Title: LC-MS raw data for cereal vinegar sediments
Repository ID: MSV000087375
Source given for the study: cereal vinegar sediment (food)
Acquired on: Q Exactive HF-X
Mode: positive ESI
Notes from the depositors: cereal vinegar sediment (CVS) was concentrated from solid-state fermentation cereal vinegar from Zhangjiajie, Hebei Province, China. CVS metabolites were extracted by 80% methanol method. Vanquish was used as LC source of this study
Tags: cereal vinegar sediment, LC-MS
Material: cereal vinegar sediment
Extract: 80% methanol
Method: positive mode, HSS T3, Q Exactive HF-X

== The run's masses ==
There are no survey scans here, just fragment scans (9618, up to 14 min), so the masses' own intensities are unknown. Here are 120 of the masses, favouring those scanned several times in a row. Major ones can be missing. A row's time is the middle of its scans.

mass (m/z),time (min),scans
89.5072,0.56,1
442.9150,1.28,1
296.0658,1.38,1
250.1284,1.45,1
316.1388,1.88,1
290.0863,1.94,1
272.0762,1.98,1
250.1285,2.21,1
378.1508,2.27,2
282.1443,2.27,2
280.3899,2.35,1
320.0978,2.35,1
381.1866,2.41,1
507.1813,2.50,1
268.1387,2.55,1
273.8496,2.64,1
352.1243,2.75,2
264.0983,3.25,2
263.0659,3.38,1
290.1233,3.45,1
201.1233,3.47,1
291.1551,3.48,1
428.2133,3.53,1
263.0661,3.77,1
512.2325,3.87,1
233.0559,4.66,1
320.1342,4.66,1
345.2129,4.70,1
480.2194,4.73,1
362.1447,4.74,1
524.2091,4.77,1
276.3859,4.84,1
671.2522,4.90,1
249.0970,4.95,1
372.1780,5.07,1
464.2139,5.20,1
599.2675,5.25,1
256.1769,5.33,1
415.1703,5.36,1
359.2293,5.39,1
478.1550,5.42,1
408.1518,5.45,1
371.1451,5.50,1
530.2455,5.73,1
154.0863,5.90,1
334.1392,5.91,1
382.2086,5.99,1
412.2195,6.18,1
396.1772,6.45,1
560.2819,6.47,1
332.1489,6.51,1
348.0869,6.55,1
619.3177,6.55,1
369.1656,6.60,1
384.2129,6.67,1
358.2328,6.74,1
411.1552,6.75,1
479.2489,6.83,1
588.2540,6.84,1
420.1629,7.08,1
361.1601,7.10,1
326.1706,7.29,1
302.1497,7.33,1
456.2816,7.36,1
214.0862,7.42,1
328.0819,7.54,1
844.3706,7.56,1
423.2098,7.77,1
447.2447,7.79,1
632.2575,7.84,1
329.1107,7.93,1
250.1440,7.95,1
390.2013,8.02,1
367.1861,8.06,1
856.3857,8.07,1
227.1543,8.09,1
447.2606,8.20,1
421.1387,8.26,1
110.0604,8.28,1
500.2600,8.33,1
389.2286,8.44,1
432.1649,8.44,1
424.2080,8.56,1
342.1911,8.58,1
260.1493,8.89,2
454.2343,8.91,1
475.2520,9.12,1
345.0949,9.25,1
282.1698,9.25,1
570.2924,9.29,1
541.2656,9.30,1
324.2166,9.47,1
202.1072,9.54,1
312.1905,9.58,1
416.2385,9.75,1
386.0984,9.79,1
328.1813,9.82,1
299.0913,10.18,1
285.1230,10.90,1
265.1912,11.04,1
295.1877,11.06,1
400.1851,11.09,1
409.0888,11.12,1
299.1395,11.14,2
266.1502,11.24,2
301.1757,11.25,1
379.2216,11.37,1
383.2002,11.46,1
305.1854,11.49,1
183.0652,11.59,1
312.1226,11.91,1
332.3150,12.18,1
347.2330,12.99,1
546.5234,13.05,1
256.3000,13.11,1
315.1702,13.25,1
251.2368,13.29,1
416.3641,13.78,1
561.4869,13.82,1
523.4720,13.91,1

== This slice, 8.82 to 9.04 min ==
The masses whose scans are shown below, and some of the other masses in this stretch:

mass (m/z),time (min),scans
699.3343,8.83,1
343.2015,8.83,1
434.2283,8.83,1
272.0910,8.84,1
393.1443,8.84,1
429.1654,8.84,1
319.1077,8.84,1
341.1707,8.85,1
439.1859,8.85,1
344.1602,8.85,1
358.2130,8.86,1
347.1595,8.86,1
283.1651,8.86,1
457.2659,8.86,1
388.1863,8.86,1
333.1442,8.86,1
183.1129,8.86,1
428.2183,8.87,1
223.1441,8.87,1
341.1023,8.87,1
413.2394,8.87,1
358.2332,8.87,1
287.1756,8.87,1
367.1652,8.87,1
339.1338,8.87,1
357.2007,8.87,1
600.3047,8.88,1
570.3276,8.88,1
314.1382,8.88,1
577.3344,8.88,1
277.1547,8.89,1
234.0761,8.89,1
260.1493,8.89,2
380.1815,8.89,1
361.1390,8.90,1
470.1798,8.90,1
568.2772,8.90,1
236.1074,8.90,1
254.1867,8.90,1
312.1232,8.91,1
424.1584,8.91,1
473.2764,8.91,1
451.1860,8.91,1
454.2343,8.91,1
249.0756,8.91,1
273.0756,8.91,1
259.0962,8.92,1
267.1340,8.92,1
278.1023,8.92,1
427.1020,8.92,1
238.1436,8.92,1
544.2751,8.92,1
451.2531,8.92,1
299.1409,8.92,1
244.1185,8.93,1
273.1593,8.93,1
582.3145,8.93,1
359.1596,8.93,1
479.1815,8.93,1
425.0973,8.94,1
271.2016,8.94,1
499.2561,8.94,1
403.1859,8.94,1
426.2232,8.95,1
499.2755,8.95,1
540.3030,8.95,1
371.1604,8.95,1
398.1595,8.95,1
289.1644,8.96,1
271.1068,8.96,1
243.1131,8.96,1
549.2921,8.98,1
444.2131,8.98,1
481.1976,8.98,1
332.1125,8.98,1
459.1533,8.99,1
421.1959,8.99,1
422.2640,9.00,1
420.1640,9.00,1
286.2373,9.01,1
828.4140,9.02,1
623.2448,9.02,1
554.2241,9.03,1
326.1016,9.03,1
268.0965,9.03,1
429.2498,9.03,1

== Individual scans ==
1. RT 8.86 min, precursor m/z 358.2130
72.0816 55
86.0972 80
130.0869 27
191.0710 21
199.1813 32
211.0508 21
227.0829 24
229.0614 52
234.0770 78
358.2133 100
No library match. Formula: undetermined. Low-mass fragments fit 130.0869 C6H12NO2+, 86.0972 C5H12N+, 72.0816 C4H10N+.

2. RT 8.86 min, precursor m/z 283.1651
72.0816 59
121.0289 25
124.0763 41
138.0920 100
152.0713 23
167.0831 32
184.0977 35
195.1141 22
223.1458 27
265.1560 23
Ion formula C14H23N2O4+; adduct and structure open. Likely class: Carboxylic acids and derivatives.
Peak assignments:
  265.1560 C14H21N2O3+ loss of H2O
  223.1458 C12H19N2O2+ loss of C2H4O2
  195.1141 C10H15N2O2+ loss of C4H8O2
  184.0977 C9H14NO3+ loss of C5H9NO
  167.0831 C8H11N2O2+ loss of C6H12O2
  152.0713 C8H10NO2+ loss of C6H13NO2
  138.0920 C8H12NO+ loss of C6H11NO3
  124.0763 C7H10NO+ loss of C7H13NO3
  121.0289 C7H5O2+ loss of C7H18N2O2
  72.0816 C4H10N+

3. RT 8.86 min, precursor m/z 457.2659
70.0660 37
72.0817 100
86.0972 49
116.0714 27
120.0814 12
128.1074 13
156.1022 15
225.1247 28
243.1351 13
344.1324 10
Likely formula C21H36N4O7 ([M+H]+, ion C21H37N4O7+). Likely class: Carboxylic acids and derivatives.
Peak assignments:
  243.1351 C11H19N2O4+
  225.1247 C11H17N2O3+
  156.1022 C8H14NO2+
  128.1074 C7H14NO+
  120.0814 C8H10N+
  116.0714 C5H10NO2+
  86.0972 C5H12N+
  72.0817 C4H10N+
  70.0660 C4H8N+

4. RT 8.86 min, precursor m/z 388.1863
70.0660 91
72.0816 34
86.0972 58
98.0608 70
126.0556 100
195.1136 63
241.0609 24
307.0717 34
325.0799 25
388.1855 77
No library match. Ranked ion formulas (unconfirmed): C20H26N3O5+ 0.50. The first would be C20H25N3O5 as [M+H]+. Assuming C20H26N3O5+: assigned product ions: 241.0609 C13H9N2O3+, 195.1136 C10H15N2O2+, 126.0556 C6H8NO2+, 98.0608 C5H8NO+, 86.0972 C5H12N+, 72.0816 C4H10N+, 70.0660 C4H8N+.

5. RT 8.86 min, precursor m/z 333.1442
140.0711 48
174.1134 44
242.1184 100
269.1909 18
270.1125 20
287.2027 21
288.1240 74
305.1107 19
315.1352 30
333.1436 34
Tentative composition C17H21N2O5+.
Peak assignments:
  333.1436 C17H21N2O5+ (precursor)
  315.1352 C17H19N2O4+ loss of H2O
  288.1240 C16H18NO4+ loss of CH3NO
  242.1184 C15H16NO2+ loss of C2H5NO3
  174.1134 C8H16NO3+ loss of C9H5NO2
  140.0711 C7H10NO2+ loss of C10H11NO3

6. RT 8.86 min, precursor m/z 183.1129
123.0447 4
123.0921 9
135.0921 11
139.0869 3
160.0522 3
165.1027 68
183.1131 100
Ion formula C9H15N2O2+; adduct and structure open.
Peak assignments:
  183.1131 C9H15N2O2+ (precursor)
  165.1027 C9H13N2O+ loss of H2O
  139.0869 C7H11N2O+ loss of C2H4O
  135.0921 C8H11N2+ loss of CH4O2
  123.0921 C7H11N2+ loss of C2H4O2
  123.0447 C7H7O2+ loss of C2H8N2

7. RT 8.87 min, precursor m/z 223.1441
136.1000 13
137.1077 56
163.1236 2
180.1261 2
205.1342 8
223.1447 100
Ion formula C12H19N2O2+; adduct and structure open.
Peak assignments:
  223.1447 C12H19N2O2+ (precursor)
  205.1342 C12H17N2O+ loss of H2O
  137.1077 C8H13N2+ loss of C4H6O2
  136.1000 C8H12N2+•

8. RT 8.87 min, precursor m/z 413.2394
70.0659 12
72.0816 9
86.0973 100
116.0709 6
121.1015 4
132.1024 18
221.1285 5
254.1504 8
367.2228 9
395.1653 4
Likely formula C19H32N4O6 ([M+H]+, ion C19H33N4O6+).
Peak assignments:
  254.1504 C12H20N3O3+ loss of C7H13NO3
  221.1285 C12H17N2O2+ loss of C7H16N2O4
  132.1024 C6H14NO2+
  116.0709 C5H10NO2+
  86.0973 C5H12N+
  72.0816 C4H10N+
  70.0659 C4H8N+

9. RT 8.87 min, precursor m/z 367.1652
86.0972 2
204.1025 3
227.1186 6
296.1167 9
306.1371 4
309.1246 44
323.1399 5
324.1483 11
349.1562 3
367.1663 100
Likely formula C21H22N2O4 ([M+H]+, ion C21H23N2O4+).
Peak assignments:
  367.1663 C21H23N2O4+ (precursor)
  349.1562 C21H21N2O3+ loss of H2O
  324.1483 C19H20N2O3+•
  323.1399 C19H19N2O3+ loss of C2H4O
  309.1246 C18H17N2O3+ loss of C3H6O
  296.1167 C17H16N2O3+•
  227.1186 C14H15N2O+ loss of C7H8O3
  204.1025 C12H14NO2+ loss of C9H9NO2
  86.0972 C5H12N+

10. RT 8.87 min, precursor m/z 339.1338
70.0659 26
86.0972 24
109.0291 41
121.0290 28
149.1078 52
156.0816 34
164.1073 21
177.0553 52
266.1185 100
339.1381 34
Likely formula C19H18N2O4 ([M+H]+, ion C19H19N2O4+).
Peak assignments:
  339.1381 C19H19N2O4+ (precursor)
  266.1185 C17H16NO2+ loss of C2H3NO2
  177.0553 C10H9O3+ loss of C9H10N2O
  164.1073 C10H14NO+ loss of C9H5NO3
  156.0816 C11H10N+ loss of C8H9NO4
  149.1078 C9H13N2+ loss of C10H6O4
  121.0290 C7H5O2+
  109.0291 C6H5O2+
  86.0972 C5H12N+
  70.0659 C4H8N+

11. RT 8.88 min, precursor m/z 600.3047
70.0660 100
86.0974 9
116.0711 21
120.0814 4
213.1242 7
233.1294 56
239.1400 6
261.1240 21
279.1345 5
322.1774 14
Ion formula C30H42N5O8+; adduct and structure open. Likely class: Polypeptides.
Peak assignments:
  322.1774 C16H24N3O4+
  279.1345 C14H19N2O4+
  261.1240 C14H17N2O3+
  239.1400 C12H19N2O3+
  233.1294 C13H17N2O2+
  213.1242 C10H17N2O3+
  120.0814 C8H10N+
  116.0711 C5H10NO2+
  86.0974 C5H12N+
  70.0660 C4H8N+

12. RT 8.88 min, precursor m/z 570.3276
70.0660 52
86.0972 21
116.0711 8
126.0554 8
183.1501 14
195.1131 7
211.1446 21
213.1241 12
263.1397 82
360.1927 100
Likely formula C30H43N5O6 ([M+H]+, ion C30H44N5O6+). Likely class: Polypeptides.
Peak assignments:
  360.1927 C19H26N3O4+
  263.1397 C14H19N2O3+
  213.1241 C10H17N2O3+
  211.1446 C11H19N2O2+
  195.1131 C10H15N2O2+
  183.1501 C10H19N2O+
  126.0554 C6H8NO2+
  116.0711 C5H10NO2+
  86.0972 C5H12N+
  70.0660 C4H8N+

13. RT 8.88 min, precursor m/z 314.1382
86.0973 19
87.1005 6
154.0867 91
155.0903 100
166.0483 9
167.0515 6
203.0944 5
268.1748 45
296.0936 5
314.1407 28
Tentative composition C18H20NO4+.

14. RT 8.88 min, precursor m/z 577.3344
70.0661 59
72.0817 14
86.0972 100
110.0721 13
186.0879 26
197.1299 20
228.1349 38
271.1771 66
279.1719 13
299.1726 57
Likely formula C28H44N6O7 ([M+H]+, ion C28H45N6O7+).
Peak assignments:
  299.1726 C13H23N4O4+
  279.1719 C15H23N2O3+
  271.1771 C12H23N4O3+
  228.1349 C10H18N3O3+
  197.1299 C10H17N2O2+
  186.0879 C7H12N3O3+
  110.0721 C5H8N3+
  86.0972 C5H12N+
  72.0817 C4H10N+
  70.0661 C4H8N+

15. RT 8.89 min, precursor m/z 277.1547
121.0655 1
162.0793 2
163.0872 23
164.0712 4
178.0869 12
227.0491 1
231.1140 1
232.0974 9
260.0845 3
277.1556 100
Tentative composition C15H21N2O3+.
Peak assignments:
  277.1556 C15H21N2O3+ (precursor)
  232.0974 C13H14NO3+ loss of C2H7N
  231.1140 C13H15N2O2+ loss of C2H6O
  178.0869 C10H12NO2+ loss of C5H9NO
  164.0712 C9H10NO2+ loss of C6H11NO
  163.0872 C9H11N2O+ loss of C6H10O2
  121.0655 C8H9O+ loss of C7H12N2O2

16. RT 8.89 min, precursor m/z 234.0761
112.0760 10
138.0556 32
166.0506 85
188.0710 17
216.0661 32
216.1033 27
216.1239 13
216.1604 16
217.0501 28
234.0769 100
Ion formula C12H12NO4+; adduct and structure open.
Peak assignments:
  234.0769 C12H12NO4+ (precursor)
  217.0501 C12H9O4+ loss of NH3
  216.0661 C12H10NO3+ loss of H2O
  188.0710 C11H10NO2+ loss of CH2O2
  166.0506 C8H8NO3+ loss of C4H4O
  138.0556 C7H8NO2+ loss of C5H4O2

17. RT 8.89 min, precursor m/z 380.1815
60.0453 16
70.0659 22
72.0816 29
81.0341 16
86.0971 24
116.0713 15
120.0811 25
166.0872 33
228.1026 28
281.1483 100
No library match. Formula: undetermined. Low-mass fragments fit 120.0811 C8H10N+, 116.0713 C5H10NO2+, 86.0971 C5H12N+, 81.0341 C5H5O+, 72.0816 C4H10N+, 70.0659 C4H8N+, 60.0453 C2H6NO+.

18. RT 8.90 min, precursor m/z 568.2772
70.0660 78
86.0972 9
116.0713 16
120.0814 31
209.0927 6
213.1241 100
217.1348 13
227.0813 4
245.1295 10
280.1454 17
Likely formula C29H37N5O7 ([M+H]+, ion C29H38N5O7+).
Peak assignments:
  280.1454 C17H18N3O+
  245.1295 C14H17N2O2+
  217.1348 C13H17N2O+
  213.1241 C10H17N2O3+
  209.0927 C10H13N2O3+
  120.0814 C8H10N+
  116.0713 C5H10NO2+
  86.0972 C5H12N+
  70.0660 C4H8N+
Possible structures for C29H37N5O7 [M+H]+ (probability):
  O=C1CCC(C(=O)N2CCCC2C(=O)NC(Cc2ccccc2)C(=O)N2CCCC2C(=O)N2CCCC2C(=O)O)N1 (in silico) (21%)
  not listed (79%)

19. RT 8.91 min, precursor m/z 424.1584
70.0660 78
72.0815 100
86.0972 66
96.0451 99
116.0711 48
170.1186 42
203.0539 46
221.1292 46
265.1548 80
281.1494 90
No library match. Formula: undetermined. Low-mass fragments fit 170.1186 C9H16NO2+, 116.0711 C5H10NO2+, 96.0451 C5H6NO+, 86.0972 C5H12N+, 72.0815 C4H10N+, 70.0660 C4H8N+.

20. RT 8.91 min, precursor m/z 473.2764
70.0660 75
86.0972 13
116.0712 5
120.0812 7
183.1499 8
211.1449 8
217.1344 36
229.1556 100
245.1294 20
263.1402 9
Likely formula C25H36N4O5 ([M+H]+, ion C25H37N4O5+). Likely class: Polypeptides.
Peak assignments:
  263.1402 C14H19N2O3+
  245.1294 C14H17N2O2+
  229.1556 C11H21N2O3+
  217.1344 C13H17N2O+
  211.1449 C11H19N2O2+
  183.1499 C10H19N2O+
  120.0812 C8H10N+
  116.0712 C5H10NO2+
  86.0972 C5H12N+
  70.0660 C4H8N+
Possible structures for C25H36N4O5 [M+H]+ (probability):
  CCC(C)C(NC(=O)C1CCCN1C(=O)C(Cc1ccccc1)NC(=O)C1CCCN1)C(=O)O (in silico) (16%)
  CC(C)CC(NC(=O)C1CCCN1C(=O)C(Cc1ccccc1)NC(=O)C1CCCN1)C(=O)O (in silico) (5%)
  not listed (79%)

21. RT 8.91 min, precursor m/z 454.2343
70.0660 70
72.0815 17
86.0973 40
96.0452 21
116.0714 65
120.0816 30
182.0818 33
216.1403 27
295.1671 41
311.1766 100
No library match. Ranked ion formulas (unconfirmed): C25H32N3O5+ 0.14. Low-mass fragments fit 120.0816 C8H10N+, 116.0714 C5H10NO2+, 96.0452 C5H6NO+, 86.0973 C5H12N+, 72.0815 C4H10N+, 70.0660 C4H8N+.

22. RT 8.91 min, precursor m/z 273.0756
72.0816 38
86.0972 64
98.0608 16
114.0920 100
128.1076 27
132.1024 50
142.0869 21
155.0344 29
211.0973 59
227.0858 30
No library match. Formula: undetermined. Low-mass fragments fit 142.0869 C7H12NO2+, 132.1024 C6H14NO2+, 128.1076 C7H14NO+, 114.0920 C6H12NO+, 98.0608 C5H8NO+, 86.0972 C5H12N+, 72.0816 C4H10N+.

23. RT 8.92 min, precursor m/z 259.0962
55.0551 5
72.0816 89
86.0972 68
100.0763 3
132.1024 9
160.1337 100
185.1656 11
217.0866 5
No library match. Formula: undetermined. Low-mass fragments fit 132.1024 C6H14NO2+, 86.0972 C5H12N+, 72.0816 C4H10N+.

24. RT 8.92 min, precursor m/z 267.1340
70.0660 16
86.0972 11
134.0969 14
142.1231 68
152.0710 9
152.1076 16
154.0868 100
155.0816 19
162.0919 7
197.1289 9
Ion formula C13H19N2O4+; adduct and structure open.
Peak assignments:
  197.1289 C10H17N2O2+ loss of C3H2O2
  162.0919 C10H12NO+ loss of C3H7NO3
  155.0816 C7H11N2O2+ loss of C6H8O2
  154.0868 C8H12NO2+ loss of C5H7NO2
  152.1076 C9H14NO+ loss of C4H5NO3
  152.0710 C8H10NO2+ loss of C5H9NO2
  142.1231 C8H16NO+ loss of C5H3NO3
  134.0969 C9H12N+ loss of C4H7NO4
  86.0972 C5H12N+ loss of C8H7NO4
  70.0660 C4H8N+ loss of C9H11NO4

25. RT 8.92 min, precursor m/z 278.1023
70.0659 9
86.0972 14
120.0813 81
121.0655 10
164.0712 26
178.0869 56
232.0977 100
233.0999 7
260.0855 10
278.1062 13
Likely formula C14H15NO5 ([M+H]+, ion C14H16NO5+).
Peak assignments:
  278.1062 C14H16NO5+ (precursor)
  232.0977 C13H14NO3+ loss of CH2O2
  178.0869 C10H12NO2+ loss of C4H4O3
  164.0712 C9H10NO2+ loss of C5H6O3
  121.0655 C8H9O+ loss of C6H7NO4
  120.0813 C8H10N+ loss of C6H6O5
  70.0659 C4H8N+

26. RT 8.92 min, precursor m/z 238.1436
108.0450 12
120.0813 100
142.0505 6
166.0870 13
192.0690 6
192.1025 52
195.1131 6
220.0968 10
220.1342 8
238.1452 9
Likely formula C13H19NO3 ([M+H]+, ion C13H20NO3+). Likely class: Carboxylic acids and derivatives.
Peak assignments:
  238.1452 C13H20NO3+ (precursor)
  220.1342 C13H18NO2+ loss of H2O
  192.1025 C11H14NO2+ loss of C2H6O
  166.0870 C9H12NO2+ loss of C4H8O
  142.0505 C6H8NO3+ loss of C7H12
  120.0813 C8H10N+ loss of C5H10O3
  108.0450 C6H6NO+ loss of C7H14O2

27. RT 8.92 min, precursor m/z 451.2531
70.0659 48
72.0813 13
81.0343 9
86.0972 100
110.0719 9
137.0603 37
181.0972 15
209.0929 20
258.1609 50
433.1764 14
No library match. Formula: undetermined. Low-mass fragments fit 110.0719 C5H8N3+, 86.0972 C5H12N+, 81.0343 C5H5O+, 72.0813 C4H10N+, 70.0659 C4H8N+.

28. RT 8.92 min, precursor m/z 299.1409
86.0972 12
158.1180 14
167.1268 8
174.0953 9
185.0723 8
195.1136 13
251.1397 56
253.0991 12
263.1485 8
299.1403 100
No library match. Formula: undetermined. Mass differences fit C2H6O to 253.0991, CH4S to 251.1397. Low-mass fragments fit 86.0972 C5H12N+.

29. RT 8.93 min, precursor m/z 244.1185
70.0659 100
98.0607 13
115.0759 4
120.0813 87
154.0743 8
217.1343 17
Likely formula C11H17NO5 ([M+H]+, ion C11H18NO5+). Likely class: Carboxylic acids and derivatives.
Peak assignments:
  120.0813 C8H10N+ loss of C3H8O5
  115.0759 C6H11O2+ loss of C5H7NO3
  98.0607 C5H8NO+ loss of C6H10O4
  70.0659 C4H8N+ loss of C7H10O5

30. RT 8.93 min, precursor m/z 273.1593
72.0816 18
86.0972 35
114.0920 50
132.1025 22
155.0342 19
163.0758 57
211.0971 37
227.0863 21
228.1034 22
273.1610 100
Likely formula C16H20N2O2 ([M+H]+, ion C16H21N2O2+).
Peak assignments:
  273.1610 C16H21N2O2+ (precursor)
  228.1034 C14H14NO2+ loss of C2H7N
  163.0758 C10H11O2+ loss of C6H10N2
  132.1025 C6H14NO2+ loss of C10H7N
  114.0920 C6H12NO+ loss of C10H9NO
  86.0972 C5H12N+ loss of C11H9NO2
  72.0816 C4H10N+

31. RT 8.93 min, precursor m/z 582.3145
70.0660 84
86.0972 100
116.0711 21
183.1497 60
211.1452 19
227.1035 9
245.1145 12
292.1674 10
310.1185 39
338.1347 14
Likely formula C27H43N5O9 ([M+H]+, ion C27H44N5O9+).
Peak assignments:
  310.1185 C14H18N2O6+•
  292.1674 C15H22N3O3+
  245.1145 C10H17N2O5+
  227.1035 C10H15N2O4+
  211.1452 C11H19N2O2+
  183.1497 C10H19N2O+
  116.0711 C5H10NO2+
  86.0972 C5H12N+
  70.0660 C4H8N+

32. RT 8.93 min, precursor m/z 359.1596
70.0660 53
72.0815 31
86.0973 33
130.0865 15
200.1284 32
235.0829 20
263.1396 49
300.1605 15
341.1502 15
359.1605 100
Tentative composition C19H23N2O5+. This ion alone may not settle the call.
Peak assignments:
  359.1605 C19H23N2O5+ (precursor)
  341.1502 C19H21N2O4+ loss of H2O
  300.1605 C18H22NO3+ loss of CHNO2
  263.1396 C14H19N2O3+ loss of C5H4O2
  200.1284 C10H18NO3+ loss of C9H5NO2
  130.0865 C6H12NO2+
  86.0973 C5H12N+
  72.0815 C4H10N+
  70.0660 C4H8N+

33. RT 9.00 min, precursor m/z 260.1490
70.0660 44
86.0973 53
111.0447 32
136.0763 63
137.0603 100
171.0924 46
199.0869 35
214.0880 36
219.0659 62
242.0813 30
Likely formula C12H21NO5 ([M+H]+, ion C12H22NO5+).
Peak assignments:
  137.0603 C8H9O2+
  136.0763 C8H10NO+
  111.0447 C6H7O2+ loss of C6H15NO3
  86.0973 C5H12N+ loss of C7H10O5
  70.0660 C4H8N+ loss of C8H14O5

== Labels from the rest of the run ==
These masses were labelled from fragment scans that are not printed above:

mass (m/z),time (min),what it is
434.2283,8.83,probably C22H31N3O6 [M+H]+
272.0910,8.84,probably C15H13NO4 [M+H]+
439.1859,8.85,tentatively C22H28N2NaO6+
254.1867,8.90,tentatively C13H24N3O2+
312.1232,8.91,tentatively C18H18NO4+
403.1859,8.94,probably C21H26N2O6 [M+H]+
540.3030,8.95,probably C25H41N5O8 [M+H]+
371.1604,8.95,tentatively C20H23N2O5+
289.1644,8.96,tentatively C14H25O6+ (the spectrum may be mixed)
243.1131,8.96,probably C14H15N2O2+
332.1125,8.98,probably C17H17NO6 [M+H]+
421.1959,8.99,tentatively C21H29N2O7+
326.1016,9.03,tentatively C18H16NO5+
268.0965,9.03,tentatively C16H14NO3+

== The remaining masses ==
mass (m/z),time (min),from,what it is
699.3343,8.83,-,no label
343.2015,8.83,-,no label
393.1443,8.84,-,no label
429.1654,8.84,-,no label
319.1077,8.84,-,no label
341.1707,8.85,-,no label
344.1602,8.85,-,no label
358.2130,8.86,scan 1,no label
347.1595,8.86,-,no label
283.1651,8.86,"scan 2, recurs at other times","C14H23N2O4+ (perhaps background, or a peak's tail)"
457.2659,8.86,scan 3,probably C21H36N4O7 [M+H]+
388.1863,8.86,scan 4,no label
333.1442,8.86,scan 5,tentatively C17H21N2O5+
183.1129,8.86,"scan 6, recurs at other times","C9H15N2O2+ (perhaps background, or a peak's tail)"
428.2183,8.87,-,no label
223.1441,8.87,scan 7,C12H19N2O2+
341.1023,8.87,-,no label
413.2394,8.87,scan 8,probably C19H32N4O6 [M+H]+
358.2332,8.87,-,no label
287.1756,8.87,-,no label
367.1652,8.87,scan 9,probably C21H22N2O4 [M+H]+
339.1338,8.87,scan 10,probably C19H18N2O4 [M+H]+
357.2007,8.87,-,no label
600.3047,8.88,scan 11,C30H42N5O8+
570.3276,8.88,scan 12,probably C30H43N5O6 [M+H]+
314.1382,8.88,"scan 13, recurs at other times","tentatively C18H20NO4+ (perhaps background, or a peak's tail)"
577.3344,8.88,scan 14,probably C28H44N6O7 [M+H]+
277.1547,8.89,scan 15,tentatively C15H21N2O3+
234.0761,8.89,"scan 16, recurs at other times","C12H12NO4+ (perhaps background, or a peak's tail)"
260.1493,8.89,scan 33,probably C12H21NO5 [M+H]+
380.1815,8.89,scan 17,no label
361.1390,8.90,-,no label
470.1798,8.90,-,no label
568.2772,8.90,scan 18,probably C29H37N5O7 [M+H]+
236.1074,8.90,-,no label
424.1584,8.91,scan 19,no label
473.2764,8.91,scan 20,probably C25H36N4O5 [M+H]+
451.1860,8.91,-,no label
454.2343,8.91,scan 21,no label
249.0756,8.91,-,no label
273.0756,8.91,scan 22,no label
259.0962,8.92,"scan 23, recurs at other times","no label (perhaps background, or a peak's tail)"
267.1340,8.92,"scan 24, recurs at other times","C13H19N2O4+ (perhaps background, or a peak's tail)"
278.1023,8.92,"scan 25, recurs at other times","probably C14H15NO5 [M+H]+ (perhaps background, or a peak's tail)"
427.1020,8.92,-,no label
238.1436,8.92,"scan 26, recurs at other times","probably C13H19NO3 [M+H]+ (perhaps background, or a peak's tail)"
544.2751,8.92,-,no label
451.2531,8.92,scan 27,no label
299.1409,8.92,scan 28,no label
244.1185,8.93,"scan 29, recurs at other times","probably C11H17NO5 [M+H]+ (perhaps background, or a peak's tail)"
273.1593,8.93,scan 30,probably C16H20N2O2 [M+H]+
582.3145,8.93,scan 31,probably C27H43N5O9 [M+H]+
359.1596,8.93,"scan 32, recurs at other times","tentatively C19H23N2O5+ (perhaps background, or a peak's tail)"
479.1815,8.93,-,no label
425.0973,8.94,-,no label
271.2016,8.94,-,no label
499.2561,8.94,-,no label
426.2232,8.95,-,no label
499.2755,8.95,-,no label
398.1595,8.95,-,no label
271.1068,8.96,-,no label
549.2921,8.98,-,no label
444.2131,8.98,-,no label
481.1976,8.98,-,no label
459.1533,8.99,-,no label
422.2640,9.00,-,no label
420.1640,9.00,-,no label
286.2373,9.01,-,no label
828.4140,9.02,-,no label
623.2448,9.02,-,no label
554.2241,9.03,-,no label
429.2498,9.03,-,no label